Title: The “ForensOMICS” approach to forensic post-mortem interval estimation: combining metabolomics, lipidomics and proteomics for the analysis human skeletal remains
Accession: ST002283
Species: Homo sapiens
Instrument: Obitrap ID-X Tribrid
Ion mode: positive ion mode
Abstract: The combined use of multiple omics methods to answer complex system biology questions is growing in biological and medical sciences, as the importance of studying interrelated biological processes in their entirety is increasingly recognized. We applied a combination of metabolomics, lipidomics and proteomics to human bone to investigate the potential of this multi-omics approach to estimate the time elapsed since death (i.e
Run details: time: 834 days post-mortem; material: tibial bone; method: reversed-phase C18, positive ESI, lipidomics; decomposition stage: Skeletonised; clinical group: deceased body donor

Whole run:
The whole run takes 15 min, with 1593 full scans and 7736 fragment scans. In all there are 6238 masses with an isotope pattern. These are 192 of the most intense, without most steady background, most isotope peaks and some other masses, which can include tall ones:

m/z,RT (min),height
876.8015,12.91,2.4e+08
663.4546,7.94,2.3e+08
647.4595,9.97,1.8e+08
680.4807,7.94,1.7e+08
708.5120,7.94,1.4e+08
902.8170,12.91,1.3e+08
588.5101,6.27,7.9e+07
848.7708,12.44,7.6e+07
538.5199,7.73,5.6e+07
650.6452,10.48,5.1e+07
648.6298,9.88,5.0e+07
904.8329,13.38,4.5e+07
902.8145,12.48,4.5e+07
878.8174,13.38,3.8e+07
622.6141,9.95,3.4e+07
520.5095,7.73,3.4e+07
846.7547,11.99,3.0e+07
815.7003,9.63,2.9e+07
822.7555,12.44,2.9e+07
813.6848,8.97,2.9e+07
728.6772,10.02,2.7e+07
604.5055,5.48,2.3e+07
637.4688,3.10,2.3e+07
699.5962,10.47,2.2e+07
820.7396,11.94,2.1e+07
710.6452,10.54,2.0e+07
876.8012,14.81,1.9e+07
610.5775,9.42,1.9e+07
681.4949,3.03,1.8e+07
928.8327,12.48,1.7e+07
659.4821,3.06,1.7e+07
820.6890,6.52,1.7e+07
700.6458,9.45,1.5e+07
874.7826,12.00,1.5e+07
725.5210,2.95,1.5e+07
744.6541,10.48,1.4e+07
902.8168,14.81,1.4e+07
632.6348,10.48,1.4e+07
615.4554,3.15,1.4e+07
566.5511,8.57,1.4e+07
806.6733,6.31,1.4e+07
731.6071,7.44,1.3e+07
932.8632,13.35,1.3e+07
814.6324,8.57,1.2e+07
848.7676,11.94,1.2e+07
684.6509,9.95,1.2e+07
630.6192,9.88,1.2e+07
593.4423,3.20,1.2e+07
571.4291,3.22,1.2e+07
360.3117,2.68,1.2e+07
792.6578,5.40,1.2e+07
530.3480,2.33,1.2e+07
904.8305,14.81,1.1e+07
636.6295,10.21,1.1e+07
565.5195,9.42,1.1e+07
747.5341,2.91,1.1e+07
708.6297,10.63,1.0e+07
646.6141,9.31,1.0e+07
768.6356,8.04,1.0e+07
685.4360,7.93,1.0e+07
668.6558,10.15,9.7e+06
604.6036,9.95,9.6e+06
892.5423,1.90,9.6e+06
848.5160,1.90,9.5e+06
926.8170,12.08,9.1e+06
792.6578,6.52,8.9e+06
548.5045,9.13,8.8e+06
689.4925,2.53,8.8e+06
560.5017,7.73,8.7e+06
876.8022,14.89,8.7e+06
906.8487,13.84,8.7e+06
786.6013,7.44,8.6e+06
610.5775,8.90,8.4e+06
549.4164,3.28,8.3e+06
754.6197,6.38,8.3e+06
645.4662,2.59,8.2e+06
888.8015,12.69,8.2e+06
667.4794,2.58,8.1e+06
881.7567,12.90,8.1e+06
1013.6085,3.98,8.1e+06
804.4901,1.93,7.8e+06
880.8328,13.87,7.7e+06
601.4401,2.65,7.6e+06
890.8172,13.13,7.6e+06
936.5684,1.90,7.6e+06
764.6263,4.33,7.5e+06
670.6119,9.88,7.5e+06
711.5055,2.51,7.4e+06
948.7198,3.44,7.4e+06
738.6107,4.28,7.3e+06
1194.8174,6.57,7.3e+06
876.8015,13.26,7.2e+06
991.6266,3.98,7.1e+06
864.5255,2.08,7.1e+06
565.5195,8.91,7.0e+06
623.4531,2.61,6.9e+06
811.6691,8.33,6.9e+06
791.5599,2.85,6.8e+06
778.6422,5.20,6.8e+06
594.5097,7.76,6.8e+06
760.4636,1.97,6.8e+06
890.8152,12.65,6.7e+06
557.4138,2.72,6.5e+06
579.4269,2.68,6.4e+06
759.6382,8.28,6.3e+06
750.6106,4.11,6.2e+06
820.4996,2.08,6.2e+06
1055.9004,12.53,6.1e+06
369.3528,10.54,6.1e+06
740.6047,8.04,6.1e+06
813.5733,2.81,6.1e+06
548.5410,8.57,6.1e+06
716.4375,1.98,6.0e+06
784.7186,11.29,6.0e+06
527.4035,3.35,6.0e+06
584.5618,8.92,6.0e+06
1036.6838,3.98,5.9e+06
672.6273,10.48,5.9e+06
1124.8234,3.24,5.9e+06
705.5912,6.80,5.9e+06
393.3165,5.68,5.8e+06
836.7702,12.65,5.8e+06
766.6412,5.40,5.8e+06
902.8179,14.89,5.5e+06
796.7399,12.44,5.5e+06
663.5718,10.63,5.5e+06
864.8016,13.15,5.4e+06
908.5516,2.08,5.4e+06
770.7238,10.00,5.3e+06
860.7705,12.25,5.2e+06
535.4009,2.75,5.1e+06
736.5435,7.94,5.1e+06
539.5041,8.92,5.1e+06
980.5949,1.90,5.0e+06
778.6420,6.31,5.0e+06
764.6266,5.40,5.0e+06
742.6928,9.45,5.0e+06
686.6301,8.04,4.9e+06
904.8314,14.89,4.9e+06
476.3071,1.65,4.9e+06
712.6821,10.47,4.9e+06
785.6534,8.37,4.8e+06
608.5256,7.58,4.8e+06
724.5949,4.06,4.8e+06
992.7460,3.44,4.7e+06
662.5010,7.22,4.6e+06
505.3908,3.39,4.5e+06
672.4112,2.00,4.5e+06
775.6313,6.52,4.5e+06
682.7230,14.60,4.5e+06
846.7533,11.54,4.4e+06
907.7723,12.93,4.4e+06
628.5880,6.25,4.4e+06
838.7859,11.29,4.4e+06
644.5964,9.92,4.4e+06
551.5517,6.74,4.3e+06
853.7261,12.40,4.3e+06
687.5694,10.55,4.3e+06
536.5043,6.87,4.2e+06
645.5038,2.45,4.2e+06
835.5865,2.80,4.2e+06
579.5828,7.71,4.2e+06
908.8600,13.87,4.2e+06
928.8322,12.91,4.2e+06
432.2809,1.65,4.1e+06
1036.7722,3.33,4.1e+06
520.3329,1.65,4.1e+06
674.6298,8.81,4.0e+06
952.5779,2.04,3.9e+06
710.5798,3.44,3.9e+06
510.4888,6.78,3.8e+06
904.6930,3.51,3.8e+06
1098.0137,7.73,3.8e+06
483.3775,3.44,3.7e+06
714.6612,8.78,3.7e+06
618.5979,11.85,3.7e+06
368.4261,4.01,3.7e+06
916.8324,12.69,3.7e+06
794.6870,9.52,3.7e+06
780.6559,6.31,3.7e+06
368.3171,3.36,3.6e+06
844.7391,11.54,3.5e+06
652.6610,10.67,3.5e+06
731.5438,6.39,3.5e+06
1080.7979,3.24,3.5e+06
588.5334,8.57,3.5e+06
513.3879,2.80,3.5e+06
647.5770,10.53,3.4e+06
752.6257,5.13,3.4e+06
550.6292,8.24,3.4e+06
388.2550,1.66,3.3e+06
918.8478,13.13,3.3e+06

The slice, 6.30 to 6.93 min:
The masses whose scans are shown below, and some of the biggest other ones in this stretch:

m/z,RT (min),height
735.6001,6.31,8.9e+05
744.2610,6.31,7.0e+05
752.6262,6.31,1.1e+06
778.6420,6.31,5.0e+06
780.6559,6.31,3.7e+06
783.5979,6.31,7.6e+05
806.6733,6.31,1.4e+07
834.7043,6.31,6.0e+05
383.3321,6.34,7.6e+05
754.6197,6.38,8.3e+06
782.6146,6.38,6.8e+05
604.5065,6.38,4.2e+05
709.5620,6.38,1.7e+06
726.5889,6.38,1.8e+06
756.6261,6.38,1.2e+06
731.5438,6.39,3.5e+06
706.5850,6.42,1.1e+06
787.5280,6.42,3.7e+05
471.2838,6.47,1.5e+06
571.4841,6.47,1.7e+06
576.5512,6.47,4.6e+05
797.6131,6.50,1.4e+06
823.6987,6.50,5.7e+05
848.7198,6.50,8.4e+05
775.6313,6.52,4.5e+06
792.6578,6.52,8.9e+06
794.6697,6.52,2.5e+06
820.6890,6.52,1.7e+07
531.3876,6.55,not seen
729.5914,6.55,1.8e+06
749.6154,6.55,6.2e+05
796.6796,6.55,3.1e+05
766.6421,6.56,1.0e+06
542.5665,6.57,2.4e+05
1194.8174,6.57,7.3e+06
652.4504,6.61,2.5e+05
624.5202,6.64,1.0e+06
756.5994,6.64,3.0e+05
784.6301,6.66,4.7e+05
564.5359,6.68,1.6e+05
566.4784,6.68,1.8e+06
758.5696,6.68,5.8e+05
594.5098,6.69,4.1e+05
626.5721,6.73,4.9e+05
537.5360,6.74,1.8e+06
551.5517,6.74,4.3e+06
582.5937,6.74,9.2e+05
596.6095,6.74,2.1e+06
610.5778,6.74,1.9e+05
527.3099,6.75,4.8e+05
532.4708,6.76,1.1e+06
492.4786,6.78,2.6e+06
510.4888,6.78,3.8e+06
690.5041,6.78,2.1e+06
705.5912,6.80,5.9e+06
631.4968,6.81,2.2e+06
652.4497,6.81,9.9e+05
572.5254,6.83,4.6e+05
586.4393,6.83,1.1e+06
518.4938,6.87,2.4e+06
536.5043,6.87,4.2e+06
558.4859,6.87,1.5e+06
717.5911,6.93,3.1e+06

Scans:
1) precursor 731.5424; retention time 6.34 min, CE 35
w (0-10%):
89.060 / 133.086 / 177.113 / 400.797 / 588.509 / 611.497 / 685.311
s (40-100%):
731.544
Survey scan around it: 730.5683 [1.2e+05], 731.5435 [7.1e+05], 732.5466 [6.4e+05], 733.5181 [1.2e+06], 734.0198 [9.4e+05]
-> Probably PC 32:2, C40H76NO8P, as [M+H]+. What was isolated is the M+1 isotope of that ion.

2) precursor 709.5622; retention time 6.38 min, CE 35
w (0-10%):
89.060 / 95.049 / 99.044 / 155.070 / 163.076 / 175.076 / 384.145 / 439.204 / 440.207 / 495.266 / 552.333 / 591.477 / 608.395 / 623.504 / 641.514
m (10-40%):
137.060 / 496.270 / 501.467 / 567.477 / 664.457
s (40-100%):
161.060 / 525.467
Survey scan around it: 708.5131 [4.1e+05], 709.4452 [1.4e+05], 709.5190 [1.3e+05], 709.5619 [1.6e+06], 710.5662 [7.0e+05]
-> By mass alone: 155.070 C8H11O3+, 137.060 C8H9O2+, 99.044 C5H7O2+, 89.060 C4H9O2+. Formula: undetermined. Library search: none.

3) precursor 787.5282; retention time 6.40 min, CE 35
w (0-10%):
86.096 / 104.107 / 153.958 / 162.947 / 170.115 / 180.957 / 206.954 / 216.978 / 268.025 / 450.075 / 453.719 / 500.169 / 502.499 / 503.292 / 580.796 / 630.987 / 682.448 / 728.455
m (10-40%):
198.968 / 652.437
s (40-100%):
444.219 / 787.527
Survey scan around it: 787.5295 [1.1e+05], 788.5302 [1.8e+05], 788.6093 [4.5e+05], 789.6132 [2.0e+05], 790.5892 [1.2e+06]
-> Neutral losses: C3H9N to 728.455. By mass alone: 104.107 C5H14NO+, 86.096 C5H12N+. Formula: undetermined. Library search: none.

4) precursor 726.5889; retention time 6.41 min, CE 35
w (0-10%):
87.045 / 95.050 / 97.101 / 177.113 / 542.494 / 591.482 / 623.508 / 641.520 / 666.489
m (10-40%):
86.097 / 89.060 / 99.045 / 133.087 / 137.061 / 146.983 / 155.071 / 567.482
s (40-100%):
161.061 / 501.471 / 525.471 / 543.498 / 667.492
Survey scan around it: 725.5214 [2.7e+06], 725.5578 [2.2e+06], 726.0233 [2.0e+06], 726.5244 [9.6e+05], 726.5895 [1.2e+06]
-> Best ion formula, uncertain: C42H80NO8+. This spectrum alone may not be enough to confirm it. The spectrum may be mixed.

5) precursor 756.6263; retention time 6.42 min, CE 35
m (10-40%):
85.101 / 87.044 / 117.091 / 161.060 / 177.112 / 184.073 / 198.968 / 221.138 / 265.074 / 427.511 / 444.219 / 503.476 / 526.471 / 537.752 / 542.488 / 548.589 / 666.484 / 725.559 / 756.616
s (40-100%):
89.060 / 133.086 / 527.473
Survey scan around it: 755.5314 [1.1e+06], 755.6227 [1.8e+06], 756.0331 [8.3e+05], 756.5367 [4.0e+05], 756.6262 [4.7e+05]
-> By mass alone: 117.091 C6H13O2+, 89.060 C4H9O2+, 87.044 C4H7O2+, 85.101 C6H13+. Often a marker: 89.060 (polyethylene glycol unit); isomers are possible. Formula: undetermined. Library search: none. The spectrum may be mixed.

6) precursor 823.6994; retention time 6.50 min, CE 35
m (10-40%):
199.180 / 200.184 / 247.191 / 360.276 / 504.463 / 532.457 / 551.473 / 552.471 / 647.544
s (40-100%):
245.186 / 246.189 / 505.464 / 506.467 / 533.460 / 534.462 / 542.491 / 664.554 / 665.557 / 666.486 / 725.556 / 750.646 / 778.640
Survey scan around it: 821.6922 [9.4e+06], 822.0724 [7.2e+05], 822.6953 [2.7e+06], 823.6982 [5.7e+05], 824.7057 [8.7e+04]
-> Neutral losses: C2H7N to 778.640. Formula: undetermined. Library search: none.

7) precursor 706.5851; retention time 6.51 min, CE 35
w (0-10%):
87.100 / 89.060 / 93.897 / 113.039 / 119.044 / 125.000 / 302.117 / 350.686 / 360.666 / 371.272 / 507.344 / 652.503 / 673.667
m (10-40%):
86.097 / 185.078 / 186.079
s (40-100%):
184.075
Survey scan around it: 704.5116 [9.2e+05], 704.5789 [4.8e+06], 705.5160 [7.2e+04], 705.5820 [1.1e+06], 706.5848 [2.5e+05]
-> By mass alone: 89.060 C4H9O2+, 86.097 C5H12N+. Formula: undetermined. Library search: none.

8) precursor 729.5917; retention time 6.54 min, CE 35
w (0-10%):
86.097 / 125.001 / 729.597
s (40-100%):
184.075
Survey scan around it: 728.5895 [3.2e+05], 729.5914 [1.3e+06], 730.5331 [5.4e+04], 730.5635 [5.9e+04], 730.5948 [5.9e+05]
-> Level 3: SM 36:2;O2 | C41H81N2O6P | [M+H]+.
Peak assignments:
- 729.597 = precursor
- 184.075 = C12H10NO+
- 125.001 = C2H6O4P+
- 86.097 = C5H12N+

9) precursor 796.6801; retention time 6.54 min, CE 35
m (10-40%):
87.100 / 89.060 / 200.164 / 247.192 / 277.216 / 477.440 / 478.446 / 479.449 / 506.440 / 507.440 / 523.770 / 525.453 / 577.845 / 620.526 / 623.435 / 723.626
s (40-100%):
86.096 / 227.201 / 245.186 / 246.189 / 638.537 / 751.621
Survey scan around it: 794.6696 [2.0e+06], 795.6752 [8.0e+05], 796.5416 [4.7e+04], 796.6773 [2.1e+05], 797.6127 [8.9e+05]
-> Neutral losses: C2H7N to 751.621. By mass alone: 89.060 C4H9O2+, 86.096 C5H12N+. Often a marker: 89.060 (polyethylene glycol unit), 86.096 (leucine or isoleucine immonium); isomers are possible. Formula: undetermined. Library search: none.

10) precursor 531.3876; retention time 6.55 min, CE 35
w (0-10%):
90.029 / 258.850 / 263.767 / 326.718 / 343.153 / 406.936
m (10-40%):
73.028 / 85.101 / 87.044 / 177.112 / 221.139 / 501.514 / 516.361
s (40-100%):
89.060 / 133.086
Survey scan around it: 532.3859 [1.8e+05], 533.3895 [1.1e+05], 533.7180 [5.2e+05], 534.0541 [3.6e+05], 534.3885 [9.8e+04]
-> By mass alone: 89.060 C4H9O2+, 87.044 C4H7O2+, 85.101 C6H13+, 73.028 C3H5O2+. Often a marker: 89.060 (polyethylene glycol unit); isomers are possible. Tentative formulas, best first: C27H56NaO8+, score 0.42; C29H55O8+, score 0.09. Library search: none.

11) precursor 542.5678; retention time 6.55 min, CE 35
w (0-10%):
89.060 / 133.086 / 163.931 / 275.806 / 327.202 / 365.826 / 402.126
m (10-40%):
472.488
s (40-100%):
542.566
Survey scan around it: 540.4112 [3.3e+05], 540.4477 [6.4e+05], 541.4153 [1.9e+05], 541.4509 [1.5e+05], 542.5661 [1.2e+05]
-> By mass alone: 89.060 C4H9O2+. Often a marker: 89.060 (polyethylene glycol unit); isomers are possible. Formula: undetermined. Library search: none.

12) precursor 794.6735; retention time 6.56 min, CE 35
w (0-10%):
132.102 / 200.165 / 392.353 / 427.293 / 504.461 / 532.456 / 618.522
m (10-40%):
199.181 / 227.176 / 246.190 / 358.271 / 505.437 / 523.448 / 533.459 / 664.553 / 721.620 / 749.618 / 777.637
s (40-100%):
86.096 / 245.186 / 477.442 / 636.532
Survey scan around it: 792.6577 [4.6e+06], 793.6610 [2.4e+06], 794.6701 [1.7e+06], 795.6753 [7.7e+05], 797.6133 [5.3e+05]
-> By mass alone: 132.102 C6H14NO2+, 86.096 C5H12N+. Often a marker: 86.096 (leucine or isoleucine immonium); isomers are possible. Formula: undetermined. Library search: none.

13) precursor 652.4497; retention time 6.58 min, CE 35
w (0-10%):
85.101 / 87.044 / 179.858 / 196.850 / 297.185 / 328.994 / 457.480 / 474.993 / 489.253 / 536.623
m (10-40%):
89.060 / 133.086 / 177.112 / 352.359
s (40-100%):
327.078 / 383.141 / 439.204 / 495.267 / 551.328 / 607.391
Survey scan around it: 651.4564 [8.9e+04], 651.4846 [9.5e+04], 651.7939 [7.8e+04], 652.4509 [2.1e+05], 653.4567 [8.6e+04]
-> Neutral losses: C2H7N to 607.391. By mass alone: 89.060 C4H9O2+, 87.044 C4H7O2+, 85.101 C6H13+. Often a marker: 89.060 (polyethylene glycol unit); isomers are possible. Formula: undetermined. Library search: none.

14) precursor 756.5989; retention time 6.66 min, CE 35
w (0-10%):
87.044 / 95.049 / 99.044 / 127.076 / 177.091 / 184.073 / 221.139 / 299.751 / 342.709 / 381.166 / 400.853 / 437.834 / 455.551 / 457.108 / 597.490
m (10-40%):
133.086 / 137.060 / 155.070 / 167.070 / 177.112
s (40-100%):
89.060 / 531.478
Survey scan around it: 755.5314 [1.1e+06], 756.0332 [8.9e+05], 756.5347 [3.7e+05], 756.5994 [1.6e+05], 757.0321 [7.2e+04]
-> Tentative formulas, best first: C43H82NO9+, score 0.81. If right, neutral C43H81NO9, [M+H]+. Assuming C43H82NO9+: assigned ions: 531.478 C35H63O3+, 177.091 C11H13O2+, 167.070 C9H11O3+, 155.070 C8H11O3+, 137.060 C8H9O2+, 127.076 C7H11O2+, 99.044 C5H7O2+, 95.049 C6H7O+, 87.044 C4H7O2+. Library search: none. The spectrum may be mixed.

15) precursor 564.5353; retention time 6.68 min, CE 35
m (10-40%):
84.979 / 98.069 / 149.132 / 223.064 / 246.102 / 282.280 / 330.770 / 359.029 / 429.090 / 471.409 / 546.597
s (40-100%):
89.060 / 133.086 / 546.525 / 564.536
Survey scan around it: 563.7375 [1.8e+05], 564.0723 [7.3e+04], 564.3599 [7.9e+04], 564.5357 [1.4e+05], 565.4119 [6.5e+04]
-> Composition C36H70NO3+; not identified further.
Peak assignments:
- 564.536 = precursor
- 546.525 = C36H68NO2+ (loss of H2O)
- 282.280 = C18H36NO+
- 149.132 = C11H17+

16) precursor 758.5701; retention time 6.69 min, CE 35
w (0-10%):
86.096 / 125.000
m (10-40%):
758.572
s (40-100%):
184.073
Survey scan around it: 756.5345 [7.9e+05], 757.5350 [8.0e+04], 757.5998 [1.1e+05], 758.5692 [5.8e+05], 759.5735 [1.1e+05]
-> [M+H]+ of PC 34:2, C42H80NO8P (rule-based lipid annotation).
Peak assignments:
- 758.572 = precursor
- 184.073 = C5H15NO4P+
- 125.000 = C2H6O4P+
- 86.096 = C5H12N+

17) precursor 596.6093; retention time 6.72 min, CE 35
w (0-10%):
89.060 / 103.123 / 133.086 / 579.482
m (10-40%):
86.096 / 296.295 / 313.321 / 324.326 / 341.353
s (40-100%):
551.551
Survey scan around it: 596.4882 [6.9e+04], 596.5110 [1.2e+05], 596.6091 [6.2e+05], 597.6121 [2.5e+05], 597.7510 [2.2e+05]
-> Neutral losses: C2H7N to 551.551. Tentative formulas, best first: C37H78N3O2+, score 0.56. Assuming C37H78N3O2+: assigned product ions: 551.551 C35H71N2O2+, 341.353 C21H45N2O+, 324.326 C21H42NO+, 313.321 C19H41N2O+, 296.295 C19H38NO+, 86.096 C5H12N+. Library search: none.

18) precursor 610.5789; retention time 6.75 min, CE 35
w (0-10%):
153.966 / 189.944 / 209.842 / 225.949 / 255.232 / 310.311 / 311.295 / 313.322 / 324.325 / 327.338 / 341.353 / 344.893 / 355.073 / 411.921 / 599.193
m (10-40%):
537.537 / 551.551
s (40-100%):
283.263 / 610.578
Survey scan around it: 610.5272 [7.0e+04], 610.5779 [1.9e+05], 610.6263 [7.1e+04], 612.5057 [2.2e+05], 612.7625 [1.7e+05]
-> Composition C38H76NO4+; not identified further. A better scan would help confirm this.
Peak assignments:
- 610.578 = precursor
- 324.325 = C21H42NO+
- 311.295 = C20H39O2+
- 283.263 = C18H35O2+
- 255.232 = C16H31O2+

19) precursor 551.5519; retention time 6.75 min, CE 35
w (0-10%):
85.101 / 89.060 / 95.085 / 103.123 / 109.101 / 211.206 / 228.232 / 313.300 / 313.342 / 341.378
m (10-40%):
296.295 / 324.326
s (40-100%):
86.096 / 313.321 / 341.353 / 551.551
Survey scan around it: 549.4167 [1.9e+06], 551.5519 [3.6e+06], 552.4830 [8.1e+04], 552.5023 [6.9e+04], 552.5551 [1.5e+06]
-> C35H71N2O2+; most likely C35H70N2O2 as [M+H]+. No structure assigned. Likely class: Fatty Acyls.
Ranked candidates for C35H70N2O2 [M+H]+:
- CCCCCCCCCCCCCCCC(=O)NCCCCCNC(=O)CCCCCCCCCCCCC (in silico) (18%)
- not listed (82%)
Peak assignments:
- 551.551 = precursor
- 341.353 = C21H45N2O+
- 324.326 = C21H42NO+
- 313.321 = C19H41N2O+
- 296.295 = C19H38NO+
- 103.123 = C5H15N2+
- 86.096 = C5H12N+

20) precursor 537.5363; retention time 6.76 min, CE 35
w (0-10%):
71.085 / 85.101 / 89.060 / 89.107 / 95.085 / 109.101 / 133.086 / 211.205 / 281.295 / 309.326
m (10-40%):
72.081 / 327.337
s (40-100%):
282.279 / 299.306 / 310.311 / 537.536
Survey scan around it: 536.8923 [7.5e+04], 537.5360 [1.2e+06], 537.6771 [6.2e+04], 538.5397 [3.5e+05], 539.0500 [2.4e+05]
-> Tentatively N-[2-(hexadecanoylamino)ethyl]hexadecanamide, CCCCCCCCCCCCCCCC(=O)NCCNC(=O)CCCCCCCCCCCCCCC or a related isomer (C34H68N2O2, [M+H]+).
Peak assignments:
- 537.536 = precursor
- 327.337 = C20H43N2O+
- 310.311 = C20H40NO+
- 309.326 = C20H41N2+
- 299.306 = C18H39N2O+
- 282.279 = C18H36NO+
- 281.295 = C18H37N2+
- 95.085 = C7H11+
- 72.081 = C4H10N+
- 71.085 = C5H11+

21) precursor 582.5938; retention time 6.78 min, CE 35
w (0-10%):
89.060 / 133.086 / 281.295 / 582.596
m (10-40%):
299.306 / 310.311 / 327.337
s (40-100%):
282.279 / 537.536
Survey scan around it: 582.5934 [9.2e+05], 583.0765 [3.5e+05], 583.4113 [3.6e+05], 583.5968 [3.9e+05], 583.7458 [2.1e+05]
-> Best ion formula, uncertain: C36H76N3O2+.
Ranked candidates for C36H72N2O2 [M+NH4]+:
- N-[2-(hexadecanoylamino)ethyl]octadecanamide, CCCCCCCCCCCCCCCCCC(=O)NCCNC(=O)CCCCCCCCCCCCCCC (19%)
- not listed (81%)
Peak assignments:
- 582.596 = precursor
- 537.536 = C34H69N2O2+ (loss of C2H7N)
- 327.337 = C20H43N2O+
- 310.311 = C20H40NO+
- 299.306 = C18H39N2O+
- 282.279 = C18H36NO+

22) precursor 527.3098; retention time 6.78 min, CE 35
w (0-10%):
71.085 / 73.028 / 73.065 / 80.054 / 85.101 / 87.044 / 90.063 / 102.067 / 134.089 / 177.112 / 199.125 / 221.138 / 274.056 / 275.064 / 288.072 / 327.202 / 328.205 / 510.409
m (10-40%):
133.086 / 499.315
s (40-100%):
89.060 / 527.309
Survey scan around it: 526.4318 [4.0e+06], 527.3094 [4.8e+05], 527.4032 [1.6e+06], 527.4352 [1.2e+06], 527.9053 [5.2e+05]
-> Neutral losses: CO to 499.315. By mass alone: 89.060 C4H9O2+, 87.044 C4H7O2+, 85.101 C6H13+, 73.028 C3H5O2+, 71.085 C5H11+. Often a marker: 89.060 (polyethylene glycol unit); isomers are possible. Formula: undetermined. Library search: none. The spectrum may be mixed.

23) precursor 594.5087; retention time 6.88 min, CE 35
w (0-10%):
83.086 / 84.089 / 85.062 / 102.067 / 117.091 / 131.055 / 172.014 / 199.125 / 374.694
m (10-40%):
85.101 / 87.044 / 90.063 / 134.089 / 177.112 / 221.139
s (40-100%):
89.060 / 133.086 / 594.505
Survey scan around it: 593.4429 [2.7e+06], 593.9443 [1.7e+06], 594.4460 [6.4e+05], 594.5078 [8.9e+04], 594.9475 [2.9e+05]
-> C36H68NO5+; most likely C36H64O5 as [M+NH4]+. No structure assigned. A better scan would help confirm this. The spectrum may be mixed.
Peak assignments:
- 594.505 = precursor
- 117.091 = C6H13O2+
- 87.044 = C4H7O2+
- 85.101 = C6H13+
- 83.086 = C6H11+

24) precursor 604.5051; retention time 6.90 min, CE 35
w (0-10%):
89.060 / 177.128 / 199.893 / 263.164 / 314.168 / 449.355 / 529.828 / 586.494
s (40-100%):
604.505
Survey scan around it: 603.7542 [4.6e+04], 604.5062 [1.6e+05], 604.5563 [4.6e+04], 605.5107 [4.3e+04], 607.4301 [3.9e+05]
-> C34H71NO5P+ fits the precursor's mass; [M+H]+ of C34H70NO5P. Structure not assigned.
Peak assignments:
- 604.505 = precursor
- 586.494 = C34H69NO4P+ (loss of H2O)
- 177.128 = C12H17O+

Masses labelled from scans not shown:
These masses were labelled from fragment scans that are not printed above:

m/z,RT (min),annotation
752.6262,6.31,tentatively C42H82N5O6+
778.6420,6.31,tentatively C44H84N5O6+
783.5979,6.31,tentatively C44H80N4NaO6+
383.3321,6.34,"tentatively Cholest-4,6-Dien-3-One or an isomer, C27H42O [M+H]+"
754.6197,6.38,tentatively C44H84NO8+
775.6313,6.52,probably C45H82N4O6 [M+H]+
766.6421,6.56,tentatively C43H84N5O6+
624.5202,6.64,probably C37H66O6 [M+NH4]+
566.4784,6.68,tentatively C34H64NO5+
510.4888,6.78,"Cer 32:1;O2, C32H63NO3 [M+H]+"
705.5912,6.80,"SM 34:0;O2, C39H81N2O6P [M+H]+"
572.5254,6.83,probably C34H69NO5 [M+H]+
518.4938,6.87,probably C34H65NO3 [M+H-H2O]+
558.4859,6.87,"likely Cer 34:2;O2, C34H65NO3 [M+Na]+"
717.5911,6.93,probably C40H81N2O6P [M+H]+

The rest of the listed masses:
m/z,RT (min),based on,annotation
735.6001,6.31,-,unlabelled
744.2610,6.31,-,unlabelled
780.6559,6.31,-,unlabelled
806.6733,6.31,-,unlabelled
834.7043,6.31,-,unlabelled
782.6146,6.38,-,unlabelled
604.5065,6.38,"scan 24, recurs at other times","probably C34H70NO5P [M+H]+ (perhaps background, or a peak's tail)"
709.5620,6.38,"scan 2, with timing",probably [M+H]+ of the molecule that gives 726.5889 (tentatively C42H76O8)
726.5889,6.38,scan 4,"tentatively C42H80NO8+ (the spectrum may be mixed), which with 709.5620 and 731.5438 fits [M+NH4]+ of C42H76O8"
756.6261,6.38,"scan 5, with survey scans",probably an isotope peak of 754.6197
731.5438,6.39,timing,probably [M+Na]+ of the molecule that gives 726.5889 (tentatively C42H76O8)
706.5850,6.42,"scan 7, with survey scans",probably an isotope peak of 703.5756
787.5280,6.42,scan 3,unlabelled
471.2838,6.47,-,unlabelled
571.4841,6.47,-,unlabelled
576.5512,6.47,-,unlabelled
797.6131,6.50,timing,probably [M+Na]+ of the molecule that gives 775.6313 (C45H82N4O6)
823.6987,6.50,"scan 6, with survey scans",probably an isotope peak of 820.6890
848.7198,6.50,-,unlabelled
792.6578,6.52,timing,probably [M+NH4]+ of the molecule that gives 775.6313 (C45H82N4O6)
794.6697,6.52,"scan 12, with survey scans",probably an isotope peak of 792.6578
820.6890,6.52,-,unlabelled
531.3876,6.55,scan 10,unlabelled
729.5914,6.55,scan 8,"SM 36:2;O2, C41H81N2O6P [M+H]+"
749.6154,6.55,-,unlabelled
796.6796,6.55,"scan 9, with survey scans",probably an isotope peak of 792.6578
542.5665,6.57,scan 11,unlabelled
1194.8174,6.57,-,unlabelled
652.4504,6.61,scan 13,unlabelled
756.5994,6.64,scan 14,unlabelled
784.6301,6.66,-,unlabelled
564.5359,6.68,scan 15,C36H70NO3+
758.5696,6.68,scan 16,"PC 34:2, C42H80NO8P [M+H]+"
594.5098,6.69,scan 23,probably C36H64O5 [M+NH4]+ (the spectrum may be mixed)
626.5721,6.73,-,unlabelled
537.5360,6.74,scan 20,"tentatively N-[2-(hexadecanoylamino)ethyl]hexadecanamide or an isomer, C34H68N2O2 [M+H]+, usually a lab contaminant"
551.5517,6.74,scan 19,probably C35H70N2O2 [M+H]+
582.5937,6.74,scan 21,tentatively C36H76N3O2+
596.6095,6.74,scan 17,unlabelled
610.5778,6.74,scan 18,probably C38H76NO4+
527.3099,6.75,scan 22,unlabelled
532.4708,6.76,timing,probably [M+Na]+ of the molecule that gives 510.4888 (Cer 32:1;O2)
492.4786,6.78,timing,probably [M+H-H2O]+ of the molecule that gives 510.4888 (Cer 32:1;O2)
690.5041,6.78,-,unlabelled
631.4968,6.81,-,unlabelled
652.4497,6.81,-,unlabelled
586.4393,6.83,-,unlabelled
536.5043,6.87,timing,probably [M+H]+ of the molecule that gives 558.4859 (likely Cer 34:2;O2)

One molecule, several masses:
- At 6.38 min, 3 masses probably come from one molecule, C42H76O8: 726.5889 [M+NH4]+, 709.5620 [M+H]+ and 731.5438 [M+Na]+.
- At 6.52 min, 3 masses probably come from one molecule, C45H82N4O6: 775.6313 [M+H]+, 797.6131 [M+Na]+ and 792.6578 [M+NH4]+.
- At 6.78 min, 3 masses probably come from one molecule, Cer 32:1;O2 (C32H63NO3): 510.4888 [M+H]+, 532.4708 [M+Na]+ and 492.4786 [M+H-H2O]+.
- At 6.87 min, 2 masses probably come from one molecule, likely Cer 34:2;O2 (C34H65NO3): 558.4859 [M+Na]+ and 536.5043 [M+H]+.